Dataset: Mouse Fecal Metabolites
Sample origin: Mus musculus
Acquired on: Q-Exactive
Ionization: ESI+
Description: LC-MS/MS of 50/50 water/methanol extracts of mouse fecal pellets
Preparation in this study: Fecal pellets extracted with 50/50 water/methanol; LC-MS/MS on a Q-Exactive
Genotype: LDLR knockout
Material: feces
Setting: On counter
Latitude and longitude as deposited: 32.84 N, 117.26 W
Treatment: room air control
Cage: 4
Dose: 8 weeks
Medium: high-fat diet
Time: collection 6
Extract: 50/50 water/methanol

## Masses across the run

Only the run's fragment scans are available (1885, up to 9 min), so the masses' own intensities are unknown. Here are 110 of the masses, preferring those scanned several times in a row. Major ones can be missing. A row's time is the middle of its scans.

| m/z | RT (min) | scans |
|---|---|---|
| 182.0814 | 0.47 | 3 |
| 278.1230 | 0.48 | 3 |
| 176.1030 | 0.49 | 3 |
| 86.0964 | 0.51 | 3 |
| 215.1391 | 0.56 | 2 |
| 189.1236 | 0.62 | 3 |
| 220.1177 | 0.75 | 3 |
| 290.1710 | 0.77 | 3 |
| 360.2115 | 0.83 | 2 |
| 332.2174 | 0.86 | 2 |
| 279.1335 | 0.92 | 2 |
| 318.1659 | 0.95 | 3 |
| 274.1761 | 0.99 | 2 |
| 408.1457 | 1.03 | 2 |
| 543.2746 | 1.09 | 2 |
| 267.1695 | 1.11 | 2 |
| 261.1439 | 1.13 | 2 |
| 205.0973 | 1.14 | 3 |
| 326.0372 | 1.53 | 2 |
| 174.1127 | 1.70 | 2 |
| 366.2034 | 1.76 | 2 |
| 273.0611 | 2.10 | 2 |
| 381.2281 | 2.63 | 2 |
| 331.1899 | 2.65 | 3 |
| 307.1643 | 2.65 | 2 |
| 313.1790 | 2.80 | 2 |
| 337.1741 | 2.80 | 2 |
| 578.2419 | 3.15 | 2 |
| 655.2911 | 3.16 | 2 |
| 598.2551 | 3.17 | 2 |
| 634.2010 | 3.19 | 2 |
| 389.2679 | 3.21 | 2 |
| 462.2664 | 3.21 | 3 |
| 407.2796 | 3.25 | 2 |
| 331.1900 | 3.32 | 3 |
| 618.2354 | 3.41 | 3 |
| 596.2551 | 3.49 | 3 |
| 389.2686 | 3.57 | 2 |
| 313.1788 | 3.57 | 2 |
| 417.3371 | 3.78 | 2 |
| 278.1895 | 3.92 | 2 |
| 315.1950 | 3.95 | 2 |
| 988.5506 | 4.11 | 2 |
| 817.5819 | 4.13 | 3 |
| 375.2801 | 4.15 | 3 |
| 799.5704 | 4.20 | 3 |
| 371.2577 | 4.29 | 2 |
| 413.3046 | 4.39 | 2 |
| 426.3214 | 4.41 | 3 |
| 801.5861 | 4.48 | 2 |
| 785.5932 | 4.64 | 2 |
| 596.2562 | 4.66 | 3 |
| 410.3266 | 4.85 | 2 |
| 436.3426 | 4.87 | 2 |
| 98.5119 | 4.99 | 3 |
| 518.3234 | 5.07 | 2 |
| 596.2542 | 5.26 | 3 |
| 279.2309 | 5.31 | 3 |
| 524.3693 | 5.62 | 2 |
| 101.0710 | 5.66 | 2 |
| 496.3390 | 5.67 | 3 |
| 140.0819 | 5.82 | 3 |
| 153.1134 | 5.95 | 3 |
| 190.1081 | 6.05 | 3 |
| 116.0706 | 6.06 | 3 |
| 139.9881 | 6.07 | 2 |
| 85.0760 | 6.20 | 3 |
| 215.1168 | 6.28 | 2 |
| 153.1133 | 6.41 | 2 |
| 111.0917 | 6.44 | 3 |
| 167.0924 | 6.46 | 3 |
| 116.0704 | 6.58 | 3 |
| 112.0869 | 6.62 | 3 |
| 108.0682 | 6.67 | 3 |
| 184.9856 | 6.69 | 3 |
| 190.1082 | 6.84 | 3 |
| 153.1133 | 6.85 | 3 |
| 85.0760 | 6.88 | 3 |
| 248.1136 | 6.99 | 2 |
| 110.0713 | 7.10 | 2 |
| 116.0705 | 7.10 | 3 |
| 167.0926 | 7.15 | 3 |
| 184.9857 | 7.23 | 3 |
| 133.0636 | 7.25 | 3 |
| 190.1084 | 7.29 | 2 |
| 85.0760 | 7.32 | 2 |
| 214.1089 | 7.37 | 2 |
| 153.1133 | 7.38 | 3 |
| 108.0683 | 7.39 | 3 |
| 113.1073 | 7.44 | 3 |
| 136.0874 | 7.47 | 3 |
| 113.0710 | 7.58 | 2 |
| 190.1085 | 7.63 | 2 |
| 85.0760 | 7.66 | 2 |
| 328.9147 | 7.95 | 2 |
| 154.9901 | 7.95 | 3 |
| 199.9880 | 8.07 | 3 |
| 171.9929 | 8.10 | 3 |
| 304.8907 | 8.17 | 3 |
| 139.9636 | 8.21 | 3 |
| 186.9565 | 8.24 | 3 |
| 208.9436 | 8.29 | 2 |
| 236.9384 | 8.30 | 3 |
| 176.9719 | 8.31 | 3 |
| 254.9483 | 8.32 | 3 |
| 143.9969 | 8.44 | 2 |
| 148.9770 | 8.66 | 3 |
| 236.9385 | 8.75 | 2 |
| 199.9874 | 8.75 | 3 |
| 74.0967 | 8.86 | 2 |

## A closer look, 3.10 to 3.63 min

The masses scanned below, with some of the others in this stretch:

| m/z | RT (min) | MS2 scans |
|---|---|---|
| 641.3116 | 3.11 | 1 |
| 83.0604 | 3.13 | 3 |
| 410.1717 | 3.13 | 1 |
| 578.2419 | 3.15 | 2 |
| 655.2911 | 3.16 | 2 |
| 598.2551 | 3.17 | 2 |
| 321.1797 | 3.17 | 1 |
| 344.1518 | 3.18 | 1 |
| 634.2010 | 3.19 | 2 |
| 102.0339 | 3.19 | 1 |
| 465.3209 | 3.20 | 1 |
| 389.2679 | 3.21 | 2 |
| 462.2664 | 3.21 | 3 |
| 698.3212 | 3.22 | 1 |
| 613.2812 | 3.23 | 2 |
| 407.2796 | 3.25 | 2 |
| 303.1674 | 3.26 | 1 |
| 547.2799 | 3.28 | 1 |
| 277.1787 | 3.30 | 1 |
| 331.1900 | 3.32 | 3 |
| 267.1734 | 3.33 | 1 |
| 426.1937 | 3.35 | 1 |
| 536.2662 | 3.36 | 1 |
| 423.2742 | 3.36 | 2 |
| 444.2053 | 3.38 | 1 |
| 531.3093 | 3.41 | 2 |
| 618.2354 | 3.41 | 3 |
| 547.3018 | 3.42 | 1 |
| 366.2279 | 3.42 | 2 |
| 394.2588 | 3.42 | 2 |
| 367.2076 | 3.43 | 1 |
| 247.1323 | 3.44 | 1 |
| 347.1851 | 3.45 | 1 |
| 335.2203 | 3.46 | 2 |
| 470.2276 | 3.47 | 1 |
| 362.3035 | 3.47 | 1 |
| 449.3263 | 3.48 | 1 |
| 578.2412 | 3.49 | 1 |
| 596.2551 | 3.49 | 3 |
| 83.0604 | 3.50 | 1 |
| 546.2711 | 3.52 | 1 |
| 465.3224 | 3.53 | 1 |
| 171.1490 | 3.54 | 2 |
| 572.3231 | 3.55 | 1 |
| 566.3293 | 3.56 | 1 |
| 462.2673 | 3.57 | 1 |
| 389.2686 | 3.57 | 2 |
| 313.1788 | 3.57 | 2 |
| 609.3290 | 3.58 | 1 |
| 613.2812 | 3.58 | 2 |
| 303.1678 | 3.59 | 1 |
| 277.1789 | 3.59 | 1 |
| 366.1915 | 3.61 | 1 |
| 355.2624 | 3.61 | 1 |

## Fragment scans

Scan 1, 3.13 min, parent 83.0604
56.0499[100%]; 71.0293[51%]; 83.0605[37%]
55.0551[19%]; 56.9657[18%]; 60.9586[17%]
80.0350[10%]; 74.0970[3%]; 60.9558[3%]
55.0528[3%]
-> Composition C4H7N2+; not identified further. This scan alone may not settle the call.

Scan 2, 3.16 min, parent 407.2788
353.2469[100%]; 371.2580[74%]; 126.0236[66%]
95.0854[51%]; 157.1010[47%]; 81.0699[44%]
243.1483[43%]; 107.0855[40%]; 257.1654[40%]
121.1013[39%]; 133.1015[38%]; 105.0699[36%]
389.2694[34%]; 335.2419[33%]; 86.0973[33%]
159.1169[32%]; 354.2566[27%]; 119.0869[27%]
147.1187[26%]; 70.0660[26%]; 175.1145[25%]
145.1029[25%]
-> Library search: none. No confident formula. Neutral losses: H2O to 389.2694, 2 H2O to 371.2580, 3 H2O to 353.2469. Small ions: 159.1169 C12H15+, 157.1010 C12H13+, 133.1015 C10H13+, 121.1013 C9H13+, 107.0855 C8H11+, 105.0699 C8H9+, 95.0854 C7H11+, 86.0973 C5H12N+, 81.0699 C6H9+, 70.0660 C4H8N+. Possible markers: 86.0973 (leucine or isoleucine immonium), 70.0660 (proline immonium).

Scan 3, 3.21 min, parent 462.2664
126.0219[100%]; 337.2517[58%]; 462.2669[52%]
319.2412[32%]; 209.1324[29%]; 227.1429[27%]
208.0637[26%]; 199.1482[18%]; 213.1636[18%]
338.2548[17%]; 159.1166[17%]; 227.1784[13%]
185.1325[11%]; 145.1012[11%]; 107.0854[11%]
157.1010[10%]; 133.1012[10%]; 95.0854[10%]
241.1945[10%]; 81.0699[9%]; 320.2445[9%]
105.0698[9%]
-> Best ion formula, uncertain: C26H40NO4S+. Confidence 0.64.
Assigned peaks:
81.0699 = C6H9+
95.0854 = C7H11+
105.0698 = C8H9+
107.0854 = C8H11+
126.0219 = C2H8NO3S+
133.1012 = C10H13+
145.1012 = C11H13+
157.1010 = C12H13+
159.1166 = C12H15+
185.1325 = C14H17+
199.1482 = C15H19+
208.0637 = C7H14NO4S+
209.1324 = C16H17+
213.1636 = C16H21+
227.1429 = C16H19O+
227.1784 = C17H23+
241.1945 = C18H25+
319.2412 = C24H31+
337.2517 = C24H33O+
462.2669 = C26H40NO4S+ (precursor)

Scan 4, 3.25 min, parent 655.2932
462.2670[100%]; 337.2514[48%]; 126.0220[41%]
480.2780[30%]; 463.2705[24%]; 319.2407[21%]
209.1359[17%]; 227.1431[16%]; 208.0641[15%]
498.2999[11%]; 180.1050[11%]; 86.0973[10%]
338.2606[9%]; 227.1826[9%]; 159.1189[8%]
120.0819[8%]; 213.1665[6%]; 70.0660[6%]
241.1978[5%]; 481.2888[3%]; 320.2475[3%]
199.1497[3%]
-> Ion C28H51N2O11S2+, likely [M+NH4]+ of C28H47NO11S2; structure open. Confidence 0.74.
Assigned peaks:
70.0660 = C4H8N+
86.0973 = C5H12N+
126.0220 = C2H8NO3S+
180.1050 = C7H18NO2S+
208.0641 = C7H14NO4S+
209.1359 = C13H21S+
213.1665 = C13H25S+
227.1431 = C16H19O+
227.1826 = C14H27S+
241.1978 = C15H29S+

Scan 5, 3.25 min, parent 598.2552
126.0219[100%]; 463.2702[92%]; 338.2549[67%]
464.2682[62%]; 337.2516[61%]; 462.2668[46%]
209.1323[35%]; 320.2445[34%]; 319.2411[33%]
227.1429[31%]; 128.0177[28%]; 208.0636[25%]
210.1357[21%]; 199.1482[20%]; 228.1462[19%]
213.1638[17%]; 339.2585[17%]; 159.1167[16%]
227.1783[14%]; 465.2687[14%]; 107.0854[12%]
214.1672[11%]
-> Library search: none. No confident formula. Small ions: 159.1167 C12H15+, 107.0854 C8H11+.

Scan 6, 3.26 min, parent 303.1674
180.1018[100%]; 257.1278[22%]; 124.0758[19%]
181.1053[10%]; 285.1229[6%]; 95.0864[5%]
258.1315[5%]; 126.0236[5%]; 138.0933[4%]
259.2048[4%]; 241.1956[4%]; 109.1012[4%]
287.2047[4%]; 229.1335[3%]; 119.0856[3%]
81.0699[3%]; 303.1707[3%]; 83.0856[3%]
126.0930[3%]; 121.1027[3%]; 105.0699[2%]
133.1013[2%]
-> Ion C17H23N2O3+, likely [M+H]+ of C17H22N2O3; structure open. Confidence 0.72.
Assigned peaks:
95.0864 = C7H11+
124.0758 = C7H10NO+
180.1018 = C10H14NO2+
257.1278 = C15H17N2O2+ loss of C2H6O
303.1707 = C17H23N2O3+ (precursor)

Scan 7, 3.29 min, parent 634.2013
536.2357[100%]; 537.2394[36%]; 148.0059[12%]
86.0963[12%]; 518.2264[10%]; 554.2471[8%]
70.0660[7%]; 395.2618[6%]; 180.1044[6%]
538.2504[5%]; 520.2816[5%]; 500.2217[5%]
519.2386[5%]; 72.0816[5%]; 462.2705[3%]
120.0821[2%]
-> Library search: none. No confident formula. Small ions: 86.0963 C5H12N+, 70.0660 C4H8N+.

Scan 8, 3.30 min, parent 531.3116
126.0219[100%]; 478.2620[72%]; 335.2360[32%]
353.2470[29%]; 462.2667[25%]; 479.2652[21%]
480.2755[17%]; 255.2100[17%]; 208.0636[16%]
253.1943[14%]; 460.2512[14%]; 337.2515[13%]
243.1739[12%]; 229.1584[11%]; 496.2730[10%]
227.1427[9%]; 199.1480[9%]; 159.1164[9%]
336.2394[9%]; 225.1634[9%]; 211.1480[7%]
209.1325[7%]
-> Best ion formula, uncertain: C26H47N2O7S+. Confidence 0.67. Class: Steroids and steroid derivatives.
Assigned peaks:
126.0219 = C2H8NO3S+
159.1164 = C12H15+
199.1480 = C15H19+
208.0636 = C7H14NO4S+
211.1480 = C16H19+
225.1634 = C17H21+
227.1427 = C16H19O+
229.1584 = C16H21O+
243.1739 = C17H23O+
253.1943 = C19H25+
255.2100 = C19H27+
460.2512 = C26H38NO4S+
478.2620 = C26H40NO5S+ loss of 2 H2O + NH3
496.2730 = C26H42NO6S+ loss of H2O + NH3
Candidates for C26H43NO7S [M+NH4]+, with the chance of each:
CC(CCC(=O)NCCS(=O)(=O)O)C1CCC2C3C(=O)C(O)C4CC(O)CCC4(C)C3CCC12C (in silico), p=14%
not listed, p=86%

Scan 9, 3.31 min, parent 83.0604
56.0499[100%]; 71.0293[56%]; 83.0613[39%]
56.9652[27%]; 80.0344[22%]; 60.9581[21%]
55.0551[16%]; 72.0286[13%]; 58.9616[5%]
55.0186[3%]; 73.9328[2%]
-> Composition C4H7N2+; not identified further. This scan alone may not settle the call.

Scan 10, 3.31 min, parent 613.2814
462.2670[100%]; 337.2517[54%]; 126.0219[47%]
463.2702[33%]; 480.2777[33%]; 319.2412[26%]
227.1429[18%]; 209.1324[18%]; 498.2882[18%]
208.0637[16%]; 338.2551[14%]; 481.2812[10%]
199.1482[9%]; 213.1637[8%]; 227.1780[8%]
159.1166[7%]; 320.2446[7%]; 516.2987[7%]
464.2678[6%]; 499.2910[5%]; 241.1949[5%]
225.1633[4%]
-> Tentatively 3-Sulfocholyltaurine, CC(CCC(=O)NCCS(=O)(=O)O)C1CCC2C3C(O)CC4CC(OS(=O)(=O)O)CCC4(C)C3CC(O)C12C or a related isomer (C26H45NO10S2, [M+NH4]+). Confidence 0.52. Class: Steroids and steroid derivatives.
Assigned peaks:
126.0219 = C2H8NO3S+
159.1166 = C12H15+
199.1482 = C15H19+
208.0637 = C7H14NO4S+
213.1637 = C16H21+
225.1633 = C17H21+
227.1429 = C16H19O+
241.1949 = C18H25+
462.2670 = C22H40NO9+
464.2678 = C22H42NO7S+
480.2777 = C22H42NO10+
516.2987 = C26H46NO7S+ loss of H3NO3S
Candidates for C26H45NO10S2 [M+NH4]+, with the chance of each:
3-Sulfocholyltaurine, CC(CCC(=O)NCCS(=O)(=O)O)C1CCC2C3C(O)CC4CC(OS(=O)(=O)O)CCC4(C)C3CC(O)C12C, p=28%
CC(CCC(=O)NCCS(=O)(=O)O)C1CCC2C3C(OS(=O)(=O)O)CC4CC(O)CCC4(C)C3CC(O)C12C, p=14%
CC(CCC(=O)NCCS(=O)(=O)O)C1CCC2C3C(O)CC4CC(O)CCC4(C)C3CC(OS(=O)(=O)O)C12C (in silico), p=3%
not listed, p=55%

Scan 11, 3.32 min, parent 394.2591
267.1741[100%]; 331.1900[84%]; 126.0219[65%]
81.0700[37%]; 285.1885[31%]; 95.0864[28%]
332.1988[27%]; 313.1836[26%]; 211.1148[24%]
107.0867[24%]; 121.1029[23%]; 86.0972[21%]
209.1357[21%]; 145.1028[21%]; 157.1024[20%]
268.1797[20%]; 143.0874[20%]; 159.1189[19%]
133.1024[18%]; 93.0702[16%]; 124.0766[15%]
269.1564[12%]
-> Composition C22H36NO5+; not identified further. This scan alone may not settle the call.

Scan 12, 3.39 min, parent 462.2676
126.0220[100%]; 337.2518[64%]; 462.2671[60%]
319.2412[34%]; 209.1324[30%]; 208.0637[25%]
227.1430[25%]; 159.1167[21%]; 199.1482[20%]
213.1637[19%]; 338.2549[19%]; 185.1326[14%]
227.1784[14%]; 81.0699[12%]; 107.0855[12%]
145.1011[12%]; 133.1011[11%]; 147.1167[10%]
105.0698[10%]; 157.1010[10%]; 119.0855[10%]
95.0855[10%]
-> Best ion formula, uncertain: C26H40NO4S+. Confidence 0.64.
Assigned peaks:
81.0699 = C6H9+
95.0855 = C7H11+
105.0698 = C8H9+
107.0855 = C8H11+
119.0855 = C9H11+
126.0220 = C2H8NO3S+
133.1011 = C10H13+
145.1011 = C11H13+
147.1167 = C11H15+
157.1010 = C12H13+
159.1167 = C12H15+
185.1326 = C14H17+
199.1482 = C15H19+
208.0637 = C7H14NO4S+
209.1324 = C16H17+
213.1637 = C16H21+
227.1430 = C16H19O+
227.1784 = C17H23+
319.2412 = C24H31+
337.2518 = C24H33O+
462.2671 = C26H40NO4S+ (precursor)

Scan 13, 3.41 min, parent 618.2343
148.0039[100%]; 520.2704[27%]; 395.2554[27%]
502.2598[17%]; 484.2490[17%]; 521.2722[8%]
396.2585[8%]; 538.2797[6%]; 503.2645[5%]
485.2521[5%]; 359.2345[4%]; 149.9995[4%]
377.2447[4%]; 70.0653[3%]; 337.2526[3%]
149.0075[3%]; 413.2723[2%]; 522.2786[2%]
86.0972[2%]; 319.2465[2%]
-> Tentatively 3-Sulfocholyltaurine, CC(CCC(=O)NCCS(=O)(=O)O)C1CCC2C3C(O)CC4CC(OS(=O)(=O)O)CCC4(C)C3CC(O)C12C or a related isomer (C26H45NO10S2, [M+Na]+). Confidence 0.52.
Assigned peaks:
520.2704 = C26H43NNaO6S+ loss of H2O4S
538.2797 = C26H45NNaO7S+ loss of SO3
Candidates for C26H45NO10S2 [M+Na]+, with the chance of each:
3-Sulfocholyltaurine, CC(CCC(=O)NCCS(=O)(=O)O)C1CCC2C3C(O)CC4CC(OS(=O)(=O)O)CCC4(C)C3CC(O)C12C, p=14%
CC(CCC(=O)NCCS(=O)(=O)O)C1CCC2C3C(OS(=O)(=O)O)CC4CC(O)CCC4(C)C3CC(O)C12C, p=9%
CC(CCC(=O)NCCS(=O)(=O)O)C1CCC2C3C(OS(=O)(=O)O)C(O)C4CC(O)CCC4(C)C3CCC12C, p=7%
not listed, p=70%

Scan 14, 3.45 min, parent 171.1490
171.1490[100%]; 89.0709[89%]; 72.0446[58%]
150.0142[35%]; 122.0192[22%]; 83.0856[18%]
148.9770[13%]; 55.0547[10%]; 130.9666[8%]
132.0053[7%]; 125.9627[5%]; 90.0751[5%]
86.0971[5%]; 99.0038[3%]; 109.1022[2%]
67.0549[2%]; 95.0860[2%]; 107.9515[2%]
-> [M+H]+ of C9H18N2O; best candidate, uncertain: 3-Cyclohexyl-1,1-dimethylurea, CN(C)C(=O)NC1CCCCC1. Confidence 0.63.
Assigned peaks:
55.0547 = C4H7+
72.0446 = C3H6NO+ loss of C6H13N
83.0856 = C6H11+ loss of C3H8N2O
86.0971 = C5H12N+ loss of C4H7NO
89.0709 = C3H9N2O+ loss of C6H10
171.1490 = C9H19N2O+ (precursor)
Candidates for C9H18N2O [M+H]+, with the chance of each:
3-Cyclohexyl-1,1-dimethylurea, CN(C)C(=O)NC1CCCCC1, p=63%
not listed, p=37%

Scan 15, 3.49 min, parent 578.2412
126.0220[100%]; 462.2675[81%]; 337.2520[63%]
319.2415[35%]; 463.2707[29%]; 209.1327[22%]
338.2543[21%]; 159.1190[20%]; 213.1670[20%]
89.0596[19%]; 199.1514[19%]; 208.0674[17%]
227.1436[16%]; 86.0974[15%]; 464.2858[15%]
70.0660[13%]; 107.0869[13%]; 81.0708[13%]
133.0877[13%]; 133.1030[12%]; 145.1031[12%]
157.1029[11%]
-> Tentatively 3-Sulfocholyltaurine, CC(CCC(=O)NCCS(=O)(=O)O)C1CCC2C3C(O)CC4CC(OS(=O)(=O)O)CCC4(C)C3CC(O)C12C or a related isomer (C26H45NO10S2, [M+H-H2O]+). Confidence 0.52.
Assigned peaks:
70.0660 = C4H8N+
81.0708 = C6H9+
86.0974 = C5H12N+
89.0596 = C4H9O2+
126.0220 = C2H8NO3S+
133.0877 = C9H11N+•
199.1514 = C12H23S+
209.1327 = C16H17+
213.1670 = C13H25S+
227.1436 = C16H19O+
319.2415 = C24H31+
337.2520 = C24H33O+
462.2675 = C22H40NO9+
464.2858 = C22H42NO9+
Candidates, with the chance of each:
3-Sulfocholyltaurine, CC(CCC(=O)NCCS(=O)(=O)O)C1CCC2C3C(O)CC4CC(OS(=O)(=O)O)CCC4(C)C3CC(O)C12C as [M+H-H2O]+, p=20%
CC(CCC(=O)NCCS(=O)(=O)O)C1CCC2C3C(OS(=O)(=O)O)CC4CC(O)CCC4(C)C3CC(O)C12C as [M+H-H2O]+, p=7%
CC(CCC(=O)NCCS(=O)(=O)O)C1CCC2C3C(O)C=C4CC(OS(=O)(=O)O)CCC4(C)C3CCC12C as [M+H]+, p=6%
not listed, p=67%

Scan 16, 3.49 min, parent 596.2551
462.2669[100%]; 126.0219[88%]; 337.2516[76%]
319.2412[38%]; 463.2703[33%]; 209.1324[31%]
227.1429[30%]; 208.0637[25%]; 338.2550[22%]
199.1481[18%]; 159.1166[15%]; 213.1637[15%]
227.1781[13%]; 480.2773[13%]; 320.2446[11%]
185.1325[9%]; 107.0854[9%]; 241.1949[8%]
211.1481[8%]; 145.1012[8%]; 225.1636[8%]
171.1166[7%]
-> Comes out with scan 13, and together they fit one molecule, C26H45NO10S2, as [M+Na]+ there and [M+H]+ here. Tentatively 3-Sulfocholyltaurine, CC(CCC(=O)NCCS(=O)(=O)O)C1CCC2C3C(O)CC4CC(OS(=O)(=O)O)CCC4(C)C3CC(O)C12C or a related isomer (C26H45NO10S2, [M+H]+). Confidence 0.52. Class: Steroids and steroid derivatives.
Assigned peaks:
107.0854 = C8H11+
126.0219 = C2H8NO3S+
145.1012 = C11H13+
159.1166 = C12H15+
171.1166 = C13H15+
185.1325 = C14H17+
199.1481 = C15H19+
208.0637 = C7H14NO4S+
209.1324 = C16H17+
211.1481 = C16H19+
213.1637 = C16H21+
225.1636 = C17H21+
227.1429 = C16H19O+
227.1781 = C17H23+
241.1949 = C18H25+
319.2412 = C24H31+
337.2516 = C24H33O+
Candidates for C26H45NO10S2 [M+H]+, with the chance of each:
3-Sulfocholyltaurine, CC(CCC(=O)NCCS(=O)(=O)O)C1CCC2C3C(O)CC4CC(OS(=O)(=O)O)CCC4(C)C3CC(O)C12C, p=40%
CC(CCC(=O)NCCS(=O)(=O)O)C1CCC2C3C(OS(=O)(=O)O)CC4CC(O)CCC4(C)C3CC(O)C12C, p=13%
CC(CCC(=O)NCCS(=O)(=O)O)C1CCC2C3C(OS(=O)(=O)O)C(O)C4CC(O)CCC4(C)C3CCC12C, p=6%
not listed, p=41%

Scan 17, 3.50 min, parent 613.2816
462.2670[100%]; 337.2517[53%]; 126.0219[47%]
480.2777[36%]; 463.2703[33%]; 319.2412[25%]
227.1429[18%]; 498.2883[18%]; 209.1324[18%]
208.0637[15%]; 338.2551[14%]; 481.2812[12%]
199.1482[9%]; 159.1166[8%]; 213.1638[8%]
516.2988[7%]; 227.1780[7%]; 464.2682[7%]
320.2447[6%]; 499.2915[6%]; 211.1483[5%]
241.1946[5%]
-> Tentatively 3-Sulfocholyltaurine, CC(CCC(=O)NCCS(=O)(=O)O)C1CCC2C3C(O)CC4CC(OS(=O)(=O)O)CCC4(C)C3CC(O)C12C or a related isomer (C26H45NO10S2, [M+NH4]+). Confidence 0.52.
Assigned peaks:
126.0219 = C2H8NO3S+
159.1166 = C12H15+
199.1482 = C15H19+
208.0637 = C7H14NO4S+
211.1483 = C16H19+
213.1638 = C16H21+
227.1429 = C16H19O+
227.1780 = C17H23+
241.1946 = C18H25+
462.2670 = C22H40NO9+
464.2682 = C22H42NO7S+
480.2777 = C22H42NO10+
516.2988 = C26H46NO7S+ loss of H3NO3S
Candidates for C26H45NO10S2 [M+NH4]+, with the chance of each:
3-Sulfocholyltaurine, CC(CCC(=O)NCCS(=O)(=O)O)C1CCC2C3C(O)CC4CC(OS(=O)(=O)O)CCC4(C)C3CC(O)C12C, p=28%
CC(CCC(=O)NCCS(=O)(=O)O)C1CCC2C3C(OS(=O)(=O)O)CC4CC(O)CCC4(C)C3CC(O)C12C, p=14%
CC(CCC(=O)NCCS(=O)(=O)O)C1CCC2C3C(O)CC4CC(O)CCC4(C)C3CC(OS(=O)(=O)O)C12C (in silico), p=3%
not listed, p=55%

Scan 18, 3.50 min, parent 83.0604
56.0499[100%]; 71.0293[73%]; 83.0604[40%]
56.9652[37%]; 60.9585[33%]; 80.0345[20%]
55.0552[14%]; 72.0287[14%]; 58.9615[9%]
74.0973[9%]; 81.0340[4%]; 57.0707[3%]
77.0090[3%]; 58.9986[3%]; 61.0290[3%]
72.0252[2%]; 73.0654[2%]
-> Composition C4H7N2+; not identified further. This scan alone may not settle the call. Much of the strong signal is not assigned to this ion.

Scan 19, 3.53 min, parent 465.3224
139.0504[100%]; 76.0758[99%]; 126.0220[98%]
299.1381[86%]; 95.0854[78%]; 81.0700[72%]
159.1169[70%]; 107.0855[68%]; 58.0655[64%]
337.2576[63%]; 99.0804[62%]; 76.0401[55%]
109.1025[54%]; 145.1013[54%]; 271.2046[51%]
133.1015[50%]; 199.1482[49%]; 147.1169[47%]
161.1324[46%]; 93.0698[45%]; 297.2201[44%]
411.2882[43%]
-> Ion C27H45O6+, likely [M+H]+ of C27H44O6; structure open.

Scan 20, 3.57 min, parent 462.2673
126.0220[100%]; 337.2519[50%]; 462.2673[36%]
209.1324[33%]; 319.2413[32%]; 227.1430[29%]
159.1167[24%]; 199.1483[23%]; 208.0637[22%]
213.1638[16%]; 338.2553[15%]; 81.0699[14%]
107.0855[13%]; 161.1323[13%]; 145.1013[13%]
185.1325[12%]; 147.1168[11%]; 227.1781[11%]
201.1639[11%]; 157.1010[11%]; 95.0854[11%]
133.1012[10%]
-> Best ion formula, uncertain: C26H40NO4S+. Confidence 0.64.
Assigned peaks:
81.0699 = C6H9+
95.0854 = C7H11+
107.0855 = C8H11+
126.0220 = C2H8NO3S+
133.1012 = C10H13+
145.1013 = C11H13+
147.1168 = C11H15+
157.1010 = C12H13+
159.1167 = C12H15+
161.1323 = C12H17+
185.1325 = C14H17+
199.1483 = C15H19+
201.1639 = C15H21+
208.0637 = C7H14NO4S+
209.1324 = C16H17+
213.1638 = C16H21+
227.1430 = C16H19O+
227.1781 = C17H23+
319.2413 = C24H31+
337.2519 = C24H33O+
462.2673 = C26H40NO4S+ (precursor)

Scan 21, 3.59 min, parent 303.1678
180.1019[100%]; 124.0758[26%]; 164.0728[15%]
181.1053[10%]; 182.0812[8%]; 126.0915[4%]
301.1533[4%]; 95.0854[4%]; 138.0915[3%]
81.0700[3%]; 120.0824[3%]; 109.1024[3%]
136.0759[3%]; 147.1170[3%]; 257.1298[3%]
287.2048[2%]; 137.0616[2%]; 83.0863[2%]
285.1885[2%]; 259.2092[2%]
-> Best ion formula, uncertain: C17H23N2O3+. Confidence 0.53.
Assigned peaks:
124.0758 = C7H10NO+
126.0915 = C7H12NO+
180.1019 = C10H14NO2+
182.0812 = C9H12NO3+

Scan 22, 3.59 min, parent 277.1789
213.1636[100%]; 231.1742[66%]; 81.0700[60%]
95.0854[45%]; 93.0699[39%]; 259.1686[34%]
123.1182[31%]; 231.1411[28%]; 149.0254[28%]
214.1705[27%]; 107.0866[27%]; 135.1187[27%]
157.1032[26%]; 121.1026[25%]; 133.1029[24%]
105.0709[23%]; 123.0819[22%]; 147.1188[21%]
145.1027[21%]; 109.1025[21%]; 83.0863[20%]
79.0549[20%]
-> [M+H]+ of C17H24O3; best candidate, uncertain: 13-Keto-8(14)-Podocarpen-18-oic acid, CC1(C(=O)O)CCCC2(C)C3CCC(=O)C=C3CCC12. This scan alone may not settle the call. Confidence 0.50.
Assigned peaks:
79.0549 = C6H7+
81.0700 = C6H9+
83.0863 = C6H11+
93.0699 = C7H9+
95.0854 = C7H11+
213.1636 = C16H21+ loss of CH2O2 + H2O
214.1705 = C16H22+•
231.1742 = C16H23O+ loss of CH2O2
259.1686 = C17H23O2+ loss of H2O
Candidates for C17H24O3 [M+H]+, with the chance of each:
13-Keto-8(14)-Podocarpen-18-oic acid, CC1(C(=O)O)CCCC2(C)C3CCC(=O)C=C3CCC12, p=50%
not listed, p=50%

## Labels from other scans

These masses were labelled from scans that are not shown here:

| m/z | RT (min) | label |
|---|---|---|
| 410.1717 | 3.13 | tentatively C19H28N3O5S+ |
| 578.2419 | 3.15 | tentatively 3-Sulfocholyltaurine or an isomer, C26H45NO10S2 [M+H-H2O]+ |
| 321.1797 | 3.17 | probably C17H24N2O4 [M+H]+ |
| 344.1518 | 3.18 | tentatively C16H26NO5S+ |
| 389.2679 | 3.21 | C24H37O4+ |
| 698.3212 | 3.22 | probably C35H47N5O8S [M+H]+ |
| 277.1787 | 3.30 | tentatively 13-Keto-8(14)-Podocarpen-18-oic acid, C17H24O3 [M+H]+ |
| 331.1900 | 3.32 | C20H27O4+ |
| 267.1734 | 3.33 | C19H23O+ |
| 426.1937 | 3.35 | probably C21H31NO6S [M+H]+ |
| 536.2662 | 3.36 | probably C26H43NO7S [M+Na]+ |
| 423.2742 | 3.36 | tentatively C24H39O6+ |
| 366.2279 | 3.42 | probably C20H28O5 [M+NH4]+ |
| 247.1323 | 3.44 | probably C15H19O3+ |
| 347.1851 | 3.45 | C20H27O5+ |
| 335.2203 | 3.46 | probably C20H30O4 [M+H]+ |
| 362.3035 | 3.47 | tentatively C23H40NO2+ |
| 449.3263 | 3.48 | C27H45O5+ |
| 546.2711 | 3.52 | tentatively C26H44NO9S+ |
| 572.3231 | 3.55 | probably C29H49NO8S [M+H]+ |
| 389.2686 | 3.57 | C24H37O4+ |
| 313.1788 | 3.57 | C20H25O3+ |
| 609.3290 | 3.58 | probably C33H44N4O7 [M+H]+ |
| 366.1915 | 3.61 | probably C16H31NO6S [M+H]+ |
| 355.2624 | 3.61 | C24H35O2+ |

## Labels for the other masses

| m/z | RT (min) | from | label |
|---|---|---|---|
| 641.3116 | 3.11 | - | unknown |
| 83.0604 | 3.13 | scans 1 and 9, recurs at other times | probably C4H7N2+ (perhaps background, or a peak's tail) |
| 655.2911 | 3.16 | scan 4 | probably C28H47NO11S2 [M+NH4]+ |
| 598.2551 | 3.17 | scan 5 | unknown |
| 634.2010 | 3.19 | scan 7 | unknown |
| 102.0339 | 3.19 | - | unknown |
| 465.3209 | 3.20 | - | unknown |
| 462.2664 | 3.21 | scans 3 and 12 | tentatively C26H40NO4S+ |
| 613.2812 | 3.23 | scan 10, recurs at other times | tentatively 3-Sulfocholyltaurine or an isomer, C26H45NO10S2 [M+NH4]+ (perhaps background, or a peak's tail) |
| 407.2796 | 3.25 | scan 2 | unknown |
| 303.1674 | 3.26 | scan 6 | probably C17H22N2O3 [M+H]+ |
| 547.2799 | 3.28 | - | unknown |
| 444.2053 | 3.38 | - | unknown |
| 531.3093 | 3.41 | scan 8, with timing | probably [M+NH4]+ of the molecule that gives 536.2662 (C26H43NO7S) |
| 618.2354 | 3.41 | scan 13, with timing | probably [M+Na]+ of the molecule that gives 596.2551 (tentatively 3-Sulfocholyltaurine or an isomer) |
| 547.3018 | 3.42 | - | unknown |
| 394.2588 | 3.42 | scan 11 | probably C22H36NO5+ |
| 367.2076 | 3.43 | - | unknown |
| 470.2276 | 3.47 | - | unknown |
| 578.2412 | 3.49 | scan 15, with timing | probably [M+H-H2O]+ of the molecule that gives 596.2551 (tentatively 3-Sulfocholyltaurine or an isomer) |
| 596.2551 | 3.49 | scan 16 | tentatively 3-Sulfocholyltaurine or an isomer, C26H45NO10S2 [M+H]+ |
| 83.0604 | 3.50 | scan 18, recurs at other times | probably C4H7N2+ (the spectrum may be mixed) (perhaps background, or a peak's tail) |
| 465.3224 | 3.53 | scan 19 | probably C27H44O6 [M+H]+ |
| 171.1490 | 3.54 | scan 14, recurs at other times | tentatively 3-Cyclohexyl-1,1-dimethylurea, C9H18N2O [M+H]+ (perhaps background, or a peak's tail) |
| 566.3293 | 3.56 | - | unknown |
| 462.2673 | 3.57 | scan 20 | tentatively C26H40NO4S+ |
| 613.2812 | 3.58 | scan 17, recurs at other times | tentatively 3-Sulfocholyltaurine or an isomer, C26H45NO10S2 [M+NH4]+ (perhaps background, or a peak's tail) |
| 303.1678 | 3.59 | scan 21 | tentatively C17H23N2O3+ |
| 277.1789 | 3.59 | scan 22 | tentatively 13-Keto-8(14)-Podocarpen-18-oic acid, C17H24O3 [M+H]+ |

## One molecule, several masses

- At 3.36 min, 2 masses probably come from one molecule, C26H43NO7S: 536.2662 [M+Na]+ and 531.3093 [M+NH4]+.
- At 3.49 min, 3 masses probably come from one molecule, tentatively 3-Sulfocholyltaurine or an isomer (C26H45NO10S2): 596.2551 [M+H]+, 618.2354 [M+Na]+ and 578.2412 [M+H-H2O]+.